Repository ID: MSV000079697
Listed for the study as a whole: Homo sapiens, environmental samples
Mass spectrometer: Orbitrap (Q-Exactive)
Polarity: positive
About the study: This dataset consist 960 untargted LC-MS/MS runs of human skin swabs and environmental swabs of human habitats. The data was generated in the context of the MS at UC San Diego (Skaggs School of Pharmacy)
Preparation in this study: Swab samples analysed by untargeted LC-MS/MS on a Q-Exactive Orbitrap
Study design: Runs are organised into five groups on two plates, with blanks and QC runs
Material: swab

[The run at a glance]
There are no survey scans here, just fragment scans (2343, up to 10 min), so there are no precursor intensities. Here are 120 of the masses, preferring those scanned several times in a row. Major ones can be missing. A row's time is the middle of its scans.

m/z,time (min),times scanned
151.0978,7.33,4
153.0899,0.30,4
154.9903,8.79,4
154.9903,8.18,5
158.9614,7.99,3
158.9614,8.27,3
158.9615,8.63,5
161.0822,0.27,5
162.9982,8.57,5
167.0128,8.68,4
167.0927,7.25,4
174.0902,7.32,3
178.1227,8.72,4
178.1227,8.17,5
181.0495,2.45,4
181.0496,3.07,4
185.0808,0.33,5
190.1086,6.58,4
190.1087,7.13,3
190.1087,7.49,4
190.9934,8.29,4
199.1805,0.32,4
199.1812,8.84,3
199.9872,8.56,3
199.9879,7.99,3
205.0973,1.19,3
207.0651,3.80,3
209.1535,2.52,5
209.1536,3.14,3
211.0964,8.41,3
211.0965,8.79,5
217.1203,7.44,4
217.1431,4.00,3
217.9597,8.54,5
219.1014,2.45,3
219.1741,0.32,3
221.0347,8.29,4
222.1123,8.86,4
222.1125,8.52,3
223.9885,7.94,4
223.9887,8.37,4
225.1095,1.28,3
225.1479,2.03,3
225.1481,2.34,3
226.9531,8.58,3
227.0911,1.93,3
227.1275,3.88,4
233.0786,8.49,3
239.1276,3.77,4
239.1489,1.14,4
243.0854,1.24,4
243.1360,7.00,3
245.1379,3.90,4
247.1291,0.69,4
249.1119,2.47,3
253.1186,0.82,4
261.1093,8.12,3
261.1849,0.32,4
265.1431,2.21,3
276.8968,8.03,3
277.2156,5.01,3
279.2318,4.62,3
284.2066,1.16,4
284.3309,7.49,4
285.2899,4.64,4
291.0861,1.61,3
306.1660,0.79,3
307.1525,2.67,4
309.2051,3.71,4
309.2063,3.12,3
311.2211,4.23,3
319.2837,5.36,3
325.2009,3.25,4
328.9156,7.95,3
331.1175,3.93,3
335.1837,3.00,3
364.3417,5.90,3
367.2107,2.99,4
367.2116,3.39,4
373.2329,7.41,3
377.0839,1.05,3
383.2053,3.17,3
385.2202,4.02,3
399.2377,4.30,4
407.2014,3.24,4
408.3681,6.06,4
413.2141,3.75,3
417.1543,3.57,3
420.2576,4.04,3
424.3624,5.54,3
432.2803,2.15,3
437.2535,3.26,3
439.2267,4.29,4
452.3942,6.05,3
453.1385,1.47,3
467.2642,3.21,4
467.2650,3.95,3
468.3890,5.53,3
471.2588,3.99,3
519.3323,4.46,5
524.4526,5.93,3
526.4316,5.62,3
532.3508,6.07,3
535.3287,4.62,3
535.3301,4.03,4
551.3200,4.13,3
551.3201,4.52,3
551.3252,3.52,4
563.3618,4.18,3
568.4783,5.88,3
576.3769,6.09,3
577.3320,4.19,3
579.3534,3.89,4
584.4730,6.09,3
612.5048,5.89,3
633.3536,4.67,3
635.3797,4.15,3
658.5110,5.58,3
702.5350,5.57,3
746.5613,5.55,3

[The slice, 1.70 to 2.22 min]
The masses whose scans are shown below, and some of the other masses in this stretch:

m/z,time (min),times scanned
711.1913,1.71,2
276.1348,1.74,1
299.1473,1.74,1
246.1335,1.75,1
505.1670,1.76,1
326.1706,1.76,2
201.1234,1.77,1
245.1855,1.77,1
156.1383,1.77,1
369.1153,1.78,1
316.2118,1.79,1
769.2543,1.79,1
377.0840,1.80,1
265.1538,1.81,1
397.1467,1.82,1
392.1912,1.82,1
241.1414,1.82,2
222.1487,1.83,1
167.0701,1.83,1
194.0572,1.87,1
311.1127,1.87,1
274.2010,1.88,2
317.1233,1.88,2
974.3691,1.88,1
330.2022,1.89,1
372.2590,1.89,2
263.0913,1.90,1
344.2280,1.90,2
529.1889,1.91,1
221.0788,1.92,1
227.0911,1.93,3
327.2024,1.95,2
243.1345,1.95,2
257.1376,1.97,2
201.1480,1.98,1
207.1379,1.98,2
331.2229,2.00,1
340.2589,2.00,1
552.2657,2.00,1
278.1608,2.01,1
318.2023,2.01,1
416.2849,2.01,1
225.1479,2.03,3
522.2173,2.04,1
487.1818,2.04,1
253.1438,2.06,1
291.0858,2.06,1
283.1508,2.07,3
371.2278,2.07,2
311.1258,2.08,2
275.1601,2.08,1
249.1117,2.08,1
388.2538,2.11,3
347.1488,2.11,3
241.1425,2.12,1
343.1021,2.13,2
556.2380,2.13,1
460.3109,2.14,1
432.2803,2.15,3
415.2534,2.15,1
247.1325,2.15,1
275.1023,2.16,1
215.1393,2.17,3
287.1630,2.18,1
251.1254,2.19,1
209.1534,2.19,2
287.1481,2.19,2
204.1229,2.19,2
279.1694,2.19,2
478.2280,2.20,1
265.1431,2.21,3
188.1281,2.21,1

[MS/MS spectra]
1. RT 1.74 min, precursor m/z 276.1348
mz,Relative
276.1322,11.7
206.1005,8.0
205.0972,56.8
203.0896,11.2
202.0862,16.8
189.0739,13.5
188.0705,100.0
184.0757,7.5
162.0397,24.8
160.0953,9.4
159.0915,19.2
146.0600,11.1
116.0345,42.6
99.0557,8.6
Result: [M+H]+ of C14H17N3O3; a weak lead is Alanyl-tryptophan, CC(N)C(=O)NC(Cc1c[nH]c2ccccc12)C(=O)O or something close to it. Class: Carboxylic acids and derivatives.

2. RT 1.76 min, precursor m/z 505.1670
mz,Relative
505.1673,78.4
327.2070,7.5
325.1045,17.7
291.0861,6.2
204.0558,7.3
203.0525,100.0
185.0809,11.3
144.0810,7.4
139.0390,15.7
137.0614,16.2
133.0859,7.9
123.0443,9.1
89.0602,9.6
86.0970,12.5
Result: Losses from the precursor: C6H12O6 to 325.1045. By mass alone: 144.0810 C10H10N+, 123.0443 C7H7O2+, 89.0602 C4H9O2+, 86.0970 C5H12N+.

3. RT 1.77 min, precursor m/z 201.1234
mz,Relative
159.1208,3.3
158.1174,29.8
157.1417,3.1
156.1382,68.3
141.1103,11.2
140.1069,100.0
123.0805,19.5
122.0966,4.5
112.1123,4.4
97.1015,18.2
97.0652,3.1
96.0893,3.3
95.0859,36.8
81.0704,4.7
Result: Tentative composition C9H17N2O3+. A better scan would help confirm this.

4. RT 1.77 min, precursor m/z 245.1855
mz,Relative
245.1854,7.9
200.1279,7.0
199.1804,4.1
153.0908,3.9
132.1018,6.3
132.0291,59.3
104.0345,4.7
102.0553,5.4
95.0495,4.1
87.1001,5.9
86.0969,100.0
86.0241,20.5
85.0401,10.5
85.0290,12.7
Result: Assigned product ions: 86.0969 C5H12N+, 86.0241 C3H4NO2+, 85.0290 C4H5O2+. [M+H]+ of C12H24N2O3; a weak lead is Leucylleucine, CC(C)CC(N)C(=O)NC(CC(C)C)C(=O)O or something close to it.

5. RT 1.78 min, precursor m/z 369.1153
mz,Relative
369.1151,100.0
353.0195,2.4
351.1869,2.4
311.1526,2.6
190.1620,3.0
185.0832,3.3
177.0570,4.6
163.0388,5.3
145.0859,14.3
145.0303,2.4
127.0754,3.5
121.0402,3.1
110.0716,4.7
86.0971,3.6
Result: By mass alone: 86.0971 C5H12N+. Often a marker: 86.0971 (leucine or isoleucine immonium); isomers are possible.

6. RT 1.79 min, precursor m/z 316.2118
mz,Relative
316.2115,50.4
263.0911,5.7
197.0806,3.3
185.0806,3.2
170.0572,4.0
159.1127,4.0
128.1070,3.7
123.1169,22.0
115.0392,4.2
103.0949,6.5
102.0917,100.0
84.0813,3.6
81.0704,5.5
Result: Fragment formulas: 123.1169 C9H15+, 115.0392 C5H7O3+, 102.0917 C5H12NO+, 81.0704 C6H9+. Likely formula C16H29NO5 ([M+H]+, ion C16H30NO5+). Class: Fatty Acyls.
Structure candidates for C16H29NO5 [M+H]+, most likely first:
  COC(=O)CCC(=O)OCCN1C(C)(C)CC(O)CC1(C)C (0.11)
  CC1(C)CC(OC(=O)CCCC(=O)O)CC(C)(C)N1CCO (in silico) (0.03)
  COC(=O)CCC(=O)OC1CC(C)(C)N(CCO)C(C)(C)C1 (in silico) (0.03)
  other (0.83)

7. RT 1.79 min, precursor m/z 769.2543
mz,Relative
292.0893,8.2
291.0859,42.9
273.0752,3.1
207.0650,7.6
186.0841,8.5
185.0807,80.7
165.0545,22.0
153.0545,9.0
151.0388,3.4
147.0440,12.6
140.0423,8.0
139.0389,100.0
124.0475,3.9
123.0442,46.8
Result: Fragment formulas: 291.0859 C15H15O6+, 185.0807 C9H13O4+, 165.0545 C9H9O3+, 147.0440 C9H7O2+, 139.0389 C7H7O3+, 123.0442 C7H7O2+. Tentative composition C35H45O19+.

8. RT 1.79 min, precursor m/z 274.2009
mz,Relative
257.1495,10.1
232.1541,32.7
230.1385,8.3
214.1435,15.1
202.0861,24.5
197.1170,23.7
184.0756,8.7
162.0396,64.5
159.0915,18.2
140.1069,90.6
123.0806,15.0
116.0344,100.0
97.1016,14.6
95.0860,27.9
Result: Tentative composition C14H28NO4+. A better scan would help confirm this.

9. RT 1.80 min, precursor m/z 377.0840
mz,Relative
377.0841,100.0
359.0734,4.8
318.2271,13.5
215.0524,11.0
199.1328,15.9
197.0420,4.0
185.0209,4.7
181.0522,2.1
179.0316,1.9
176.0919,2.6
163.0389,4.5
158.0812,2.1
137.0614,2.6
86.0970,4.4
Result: Losses from the precursor: H2O to 359.0734. By mass alone: 86.0970 C5H12N+. Often a marker: 86.0970 (leucine or isoleucine immonium); isomers are possible.

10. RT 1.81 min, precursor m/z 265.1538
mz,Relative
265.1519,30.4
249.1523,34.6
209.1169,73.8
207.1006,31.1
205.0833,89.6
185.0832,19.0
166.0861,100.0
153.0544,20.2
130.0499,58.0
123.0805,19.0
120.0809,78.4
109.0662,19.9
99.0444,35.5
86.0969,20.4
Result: Likely formula C14H20N2O3 ([M+H]+, ion C14H21N2O3+). A better scan would help confirm this.

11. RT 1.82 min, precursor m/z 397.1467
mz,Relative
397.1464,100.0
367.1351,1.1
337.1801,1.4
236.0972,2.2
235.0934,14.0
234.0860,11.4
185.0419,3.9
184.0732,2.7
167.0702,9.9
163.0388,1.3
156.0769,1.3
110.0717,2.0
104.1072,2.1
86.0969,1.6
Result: Losses from the precursor: C6H10O5 to 235.0934. By mass alone: 104.1072 C5H14NO+, 86.0969 C5H12N+.

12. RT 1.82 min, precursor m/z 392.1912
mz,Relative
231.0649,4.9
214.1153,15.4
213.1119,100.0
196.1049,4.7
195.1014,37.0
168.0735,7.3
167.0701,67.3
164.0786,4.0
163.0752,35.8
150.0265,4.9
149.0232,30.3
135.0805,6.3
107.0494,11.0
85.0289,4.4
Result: [M+NH4]+ of C17H26O9; a weak lead is Dihydrosyringin, COc1cc(CCCO)cc(OC)c1OC1OC(CO)C(O)C(O)C1O or something close to it. Class: Organooxygen compounds.

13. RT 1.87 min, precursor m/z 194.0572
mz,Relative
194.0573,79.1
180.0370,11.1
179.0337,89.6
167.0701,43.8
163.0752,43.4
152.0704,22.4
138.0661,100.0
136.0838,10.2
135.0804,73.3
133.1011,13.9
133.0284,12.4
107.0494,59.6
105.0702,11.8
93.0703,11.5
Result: By mass alone: 138.0661 C6H8N3O+.

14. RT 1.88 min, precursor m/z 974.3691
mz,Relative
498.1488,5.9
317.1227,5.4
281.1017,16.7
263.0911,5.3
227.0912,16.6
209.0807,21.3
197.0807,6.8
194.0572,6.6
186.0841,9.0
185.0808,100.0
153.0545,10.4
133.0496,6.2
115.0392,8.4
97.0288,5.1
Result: Assigned ions: 281.1017 C14H17O6+, 227.0912 C11H15O5+, 209.0807 C11H13O4+, 185.0808 C9H13O4+. Tentative composition C40H64NO26+.

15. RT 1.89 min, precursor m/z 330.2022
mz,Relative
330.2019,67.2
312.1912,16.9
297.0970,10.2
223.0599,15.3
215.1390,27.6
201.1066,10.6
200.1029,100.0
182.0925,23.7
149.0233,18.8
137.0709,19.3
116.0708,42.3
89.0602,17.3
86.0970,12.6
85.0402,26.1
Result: Tentative composition C15H28N3O5+. A better scan would help confirm this.

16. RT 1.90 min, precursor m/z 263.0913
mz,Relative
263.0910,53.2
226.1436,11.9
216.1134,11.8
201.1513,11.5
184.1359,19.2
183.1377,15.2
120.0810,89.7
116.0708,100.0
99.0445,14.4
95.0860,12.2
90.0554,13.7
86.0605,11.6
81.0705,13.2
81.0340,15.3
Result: By mass alone: 120.0810 C8H10N+, 116.0708 C5H10NO2+, 99.0445 C5H7O2+, 90.0554 C3H8NO2+, 81.0340 C5H5O+. Often a marker: 120.0810 (phenylalanine immonium); isomers are possible.

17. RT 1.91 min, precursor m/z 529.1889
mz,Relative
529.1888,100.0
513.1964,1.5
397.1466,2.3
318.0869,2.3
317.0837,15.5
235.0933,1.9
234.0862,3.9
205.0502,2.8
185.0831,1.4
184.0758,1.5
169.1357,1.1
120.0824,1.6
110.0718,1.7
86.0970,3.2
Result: Losses from the precursor: C5H8O4 to 397.1466. By mass alone: 86.0970 C5H12N+.

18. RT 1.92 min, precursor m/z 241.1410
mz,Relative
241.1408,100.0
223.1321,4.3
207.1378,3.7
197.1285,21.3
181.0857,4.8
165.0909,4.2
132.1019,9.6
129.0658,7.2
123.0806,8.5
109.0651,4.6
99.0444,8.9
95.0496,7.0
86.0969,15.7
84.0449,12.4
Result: By mass alone: 86.0969 C5H12N+. Often a marker: 86.0969 (leucine or isoleucine immonium); isomers are possible.

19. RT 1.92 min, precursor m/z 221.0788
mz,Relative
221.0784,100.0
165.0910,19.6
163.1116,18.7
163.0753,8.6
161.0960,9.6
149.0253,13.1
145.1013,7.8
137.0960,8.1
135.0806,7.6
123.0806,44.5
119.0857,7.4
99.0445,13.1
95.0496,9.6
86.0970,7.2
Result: By mass alone: 135.0806 C9H11O+, 119.0857 C9H11+, 99.0445 C5H7O2+, 95.0496 C6H7O+, 86.0970 C5H12N+. Often a marker: 86.0970 (leucine or isoleucine immonium); isomers are possible.

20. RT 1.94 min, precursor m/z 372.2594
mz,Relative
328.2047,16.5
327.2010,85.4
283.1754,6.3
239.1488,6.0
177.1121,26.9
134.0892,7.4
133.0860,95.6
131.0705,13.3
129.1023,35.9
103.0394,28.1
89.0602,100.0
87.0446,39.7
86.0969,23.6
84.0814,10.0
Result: Fragment formulas: 327.2010 C14H31O8+, 133.0860 C6H13O3+, 89.0602 C4H9O2+. Tentative composition C16H38NO8+.

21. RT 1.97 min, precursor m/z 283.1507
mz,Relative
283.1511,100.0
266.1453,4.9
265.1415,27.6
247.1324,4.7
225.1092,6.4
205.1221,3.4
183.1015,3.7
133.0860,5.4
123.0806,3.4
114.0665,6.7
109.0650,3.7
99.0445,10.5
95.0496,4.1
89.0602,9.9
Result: Likely formula C13H24O5 ([M+Na]+, ion C13H24NaO5+). A better scan would help confirm this.

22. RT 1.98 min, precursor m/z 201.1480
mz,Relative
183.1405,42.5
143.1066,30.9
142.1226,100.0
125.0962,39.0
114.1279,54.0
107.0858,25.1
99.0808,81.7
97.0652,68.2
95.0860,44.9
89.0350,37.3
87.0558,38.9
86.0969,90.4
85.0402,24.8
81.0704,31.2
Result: By mass alone: 99.0808 C6H11O+, 97.0652 C6H9O+, 95.0860 C7H11+, 81.0704 C6H9+.

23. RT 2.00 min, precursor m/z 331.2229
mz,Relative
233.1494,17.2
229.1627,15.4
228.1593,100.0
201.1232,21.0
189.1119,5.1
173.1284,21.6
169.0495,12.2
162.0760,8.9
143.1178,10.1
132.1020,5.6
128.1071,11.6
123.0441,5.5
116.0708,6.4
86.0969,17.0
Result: Tentative composition C16H31N2O5+. This spectrum alone may not be enough to confirm it.
Structure candidates for C16H30N2O5 [M+H]+, most likely first:
  NC(CCCCNC(=O)CCCCCCCCC(=O)O)C(=O)O (in silico) (0.06)
  NCCCCC(NC(=O)CCCCCCCCC(=O)O)C(=O)O (in silico) (0.04)
  other (0.90)

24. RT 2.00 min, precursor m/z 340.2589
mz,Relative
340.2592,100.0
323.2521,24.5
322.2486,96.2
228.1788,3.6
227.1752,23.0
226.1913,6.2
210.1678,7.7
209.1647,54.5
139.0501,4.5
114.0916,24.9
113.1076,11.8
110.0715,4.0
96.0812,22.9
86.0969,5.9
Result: Fragment formulas: 322.2486 C18H32N3O2+, 209.1647 C12H21N2O+, 114.0916 C6H12NO+. Tentatively O=C1CCCCCNC(=O)CCCCCNC(=O)CCCCCN1 (C18H33N3O3, [M+H]+).
Structure candidates, most likely first:
  O=C1CCCCCNC(=O)CCCCCNC(=O)CCCCCN1 as [M+H]+ (0.52)
  6-[6-(6-aminohexanoylamino)hexanoylamino]hexanoic acid, NCCCCCC(=O)NCCCCCC(=O)NCCCCCC(=O)O as [M+H-H2O]+ (0.04)
  other (0.44)

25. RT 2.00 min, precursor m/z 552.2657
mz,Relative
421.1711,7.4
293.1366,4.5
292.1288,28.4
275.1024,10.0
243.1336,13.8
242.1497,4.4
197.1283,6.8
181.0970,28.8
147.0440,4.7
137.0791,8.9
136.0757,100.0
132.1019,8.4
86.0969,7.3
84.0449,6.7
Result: Fragments: 292.1288 C14H18N3O4+, 275.1024 C14H15N2O4+, 243.1336 C11H19N2O4+, 181.0970 C9H13N2O2+, 136.0757 C8H10NO+, 132.1019 C6H14NO2+. Likely formula C25H37N5O9 ([M+H]+, ion C25H38N5O9+).

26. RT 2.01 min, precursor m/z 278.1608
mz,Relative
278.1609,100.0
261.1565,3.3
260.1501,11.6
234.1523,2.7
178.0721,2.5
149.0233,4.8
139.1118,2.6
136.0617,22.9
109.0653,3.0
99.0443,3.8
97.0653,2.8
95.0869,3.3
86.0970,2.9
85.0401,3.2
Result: Tentative composition C12H24NO6+. Another ion of the same compound would help confirm this.

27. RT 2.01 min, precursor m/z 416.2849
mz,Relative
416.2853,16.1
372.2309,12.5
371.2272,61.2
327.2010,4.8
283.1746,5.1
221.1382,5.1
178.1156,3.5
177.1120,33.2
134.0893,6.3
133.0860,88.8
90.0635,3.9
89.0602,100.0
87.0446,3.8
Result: Peaks explained: 133.0860 C6H13O3+, 89.0602 C4H9O2+. Likely formula C18H38O9 ([M+NH4]+, ion C18H42NO9+).
Structure candidates for C18H38O9 [M+NH4]+, most likely first:
  3,6,9,12,15,18,21,24-octaoxahexacosan-1-ol, CCOCCOCCOCCOCCOCCOCCOCCOCCO (0.41)
  other (0.59)

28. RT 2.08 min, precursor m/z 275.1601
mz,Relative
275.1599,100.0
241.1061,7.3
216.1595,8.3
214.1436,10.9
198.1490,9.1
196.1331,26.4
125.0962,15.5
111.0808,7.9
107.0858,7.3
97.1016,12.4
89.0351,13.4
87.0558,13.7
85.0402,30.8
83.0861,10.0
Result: Formula only (level 4): C12H22N2O5, [M+H]+.

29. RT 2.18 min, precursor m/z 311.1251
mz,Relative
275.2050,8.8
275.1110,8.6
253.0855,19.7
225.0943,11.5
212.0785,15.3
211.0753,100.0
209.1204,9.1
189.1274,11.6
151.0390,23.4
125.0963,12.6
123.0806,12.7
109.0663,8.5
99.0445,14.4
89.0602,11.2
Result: Tentative composition C14H19N2O6+. This spectrum alone may not be enough to confirm it. Much of the strong signal is not assigned to this ion.

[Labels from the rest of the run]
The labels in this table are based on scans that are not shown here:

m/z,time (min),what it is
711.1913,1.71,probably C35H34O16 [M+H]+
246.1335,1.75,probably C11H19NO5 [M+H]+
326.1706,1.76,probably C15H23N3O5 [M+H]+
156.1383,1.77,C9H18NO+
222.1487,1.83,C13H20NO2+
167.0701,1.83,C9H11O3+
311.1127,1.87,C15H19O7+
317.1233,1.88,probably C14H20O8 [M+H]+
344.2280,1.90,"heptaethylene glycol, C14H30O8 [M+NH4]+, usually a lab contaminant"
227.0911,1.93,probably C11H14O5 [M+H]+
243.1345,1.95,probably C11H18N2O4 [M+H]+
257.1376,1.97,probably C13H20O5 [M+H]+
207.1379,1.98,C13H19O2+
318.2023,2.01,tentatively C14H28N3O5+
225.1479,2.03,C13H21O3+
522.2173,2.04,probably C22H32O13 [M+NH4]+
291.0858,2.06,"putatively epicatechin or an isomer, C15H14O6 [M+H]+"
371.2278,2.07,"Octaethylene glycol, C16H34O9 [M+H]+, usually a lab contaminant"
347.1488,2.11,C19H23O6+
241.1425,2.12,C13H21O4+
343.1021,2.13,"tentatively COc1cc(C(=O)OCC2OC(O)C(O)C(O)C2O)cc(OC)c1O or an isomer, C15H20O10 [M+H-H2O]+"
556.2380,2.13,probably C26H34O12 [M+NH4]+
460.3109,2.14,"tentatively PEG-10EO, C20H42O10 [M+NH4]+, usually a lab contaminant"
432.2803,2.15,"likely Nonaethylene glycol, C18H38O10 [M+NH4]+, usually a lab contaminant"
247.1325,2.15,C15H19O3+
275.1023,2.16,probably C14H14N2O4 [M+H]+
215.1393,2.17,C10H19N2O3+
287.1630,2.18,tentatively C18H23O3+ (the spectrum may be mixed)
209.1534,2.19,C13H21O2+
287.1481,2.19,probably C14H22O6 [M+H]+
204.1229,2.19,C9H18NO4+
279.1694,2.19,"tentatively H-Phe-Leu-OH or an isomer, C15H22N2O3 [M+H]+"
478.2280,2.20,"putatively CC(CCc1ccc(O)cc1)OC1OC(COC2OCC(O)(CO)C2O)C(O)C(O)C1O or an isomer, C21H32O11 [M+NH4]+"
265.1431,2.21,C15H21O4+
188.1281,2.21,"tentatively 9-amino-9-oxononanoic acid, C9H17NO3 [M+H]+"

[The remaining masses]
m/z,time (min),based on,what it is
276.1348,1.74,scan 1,"tentatively Alanyl-tryptophan or an isomer, C14H17N3O3 [M+H]+"
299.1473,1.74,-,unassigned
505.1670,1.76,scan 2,unassigned
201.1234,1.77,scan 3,tentatively C9H17N2O3+
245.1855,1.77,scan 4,"tentatively Leucylleucine or an isomer, C12H24N2O3 [M+H]+"
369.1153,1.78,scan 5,unassigned
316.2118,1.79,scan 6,probably C16H29NO5 [M+H]+
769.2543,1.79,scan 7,tentatively C35H45O19+
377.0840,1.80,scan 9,unassigned
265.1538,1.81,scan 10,probably C14H20N2O3 [M+H]+
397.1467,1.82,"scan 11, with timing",probably [M+Na]+ of the molecule that gives 392.1912 (tentatively Dihydrosyringin or an isomer)
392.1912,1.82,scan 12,"tentatively Dihydrosyringin or an isomer, C17H26O9 [M+NH4]+"
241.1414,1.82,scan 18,unassigned
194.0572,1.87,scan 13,unassigned
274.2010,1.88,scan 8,tentatively C14H28NO4+
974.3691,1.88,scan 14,tentatively C40H64NO26+
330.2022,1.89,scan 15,tentatively C15H28N3O5+
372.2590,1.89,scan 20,"tentatively C16H38NO8+, in a PEG-type series, so probably a contaminant"
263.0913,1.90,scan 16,unassigned
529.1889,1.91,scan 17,unassigned
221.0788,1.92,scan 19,unassigned
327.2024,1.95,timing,"probably [M+H]+ of the molecule that gives 344.2280 (heptaethylene glycol), usually a lab contaminant"
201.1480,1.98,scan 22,unassigned
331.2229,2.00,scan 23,tentatively C16H31N2O5+
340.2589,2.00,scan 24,"tentatively O=C1CCCCCNC(=O)CCCCCNC(=O)CCCCCN1, C18H33N3O3 [M+H]+, usually a lab contaminant"
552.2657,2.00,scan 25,probably C25H37N5O9 [M+H]+
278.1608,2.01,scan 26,tentatively C12H24NO6+
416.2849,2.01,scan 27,"probably C18H38O9 [M+NH4]+, in a PEG-type series, so probably a contaminant"
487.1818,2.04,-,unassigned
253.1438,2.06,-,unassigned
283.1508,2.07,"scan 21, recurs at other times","probably C13H24O5 [M+Na]+ (perhaps background, or a peak's tail)"
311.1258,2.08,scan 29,tentatively C14H19N2O6+ (the spectrum may be mixed)
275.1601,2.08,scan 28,probably C12H22N2O5 [M+H]+
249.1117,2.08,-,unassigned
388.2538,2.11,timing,"probably [M+NH4]+ of the molecule that gives 371.2278 (Octaethylene glycol), usually a lab contaminant"
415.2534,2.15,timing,"probably [M+H]+ of the molecule that gives 432.2803 (likely Nonaethylene glycol), usually a lab contaminant"
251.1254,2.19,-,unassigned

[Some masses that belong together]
- At 1.82 min, 2 masses probably come from one molecule, tentatively Dihydrosyringin or an isomer (C17H26O9): 392.1912 [M+NH4]+ and 397.1467 [M+Na]+.
- At 1.90 min, 2 masses probably come from one molecule, heptaethylene glycol (C14H30O8), usually a lab contaminant: 344.2280 [M+NH4]+ and 327.2024 [M+H]+.
- At 2.07 min, 2 masses probably come from one molecule, Octaethylene glycol (C16H34O9), usually a lab contaminant: 371.2278 [M+H]+ and 388.2538 [M+NH4]+.
- At 2.15 min, 2 masses probably come from one molecule, likely Nonaethylene glycol (C18H38O10), usually a lab contaminant: 432.2803 [M+NH4]+ and 415.2534 [M+H]+.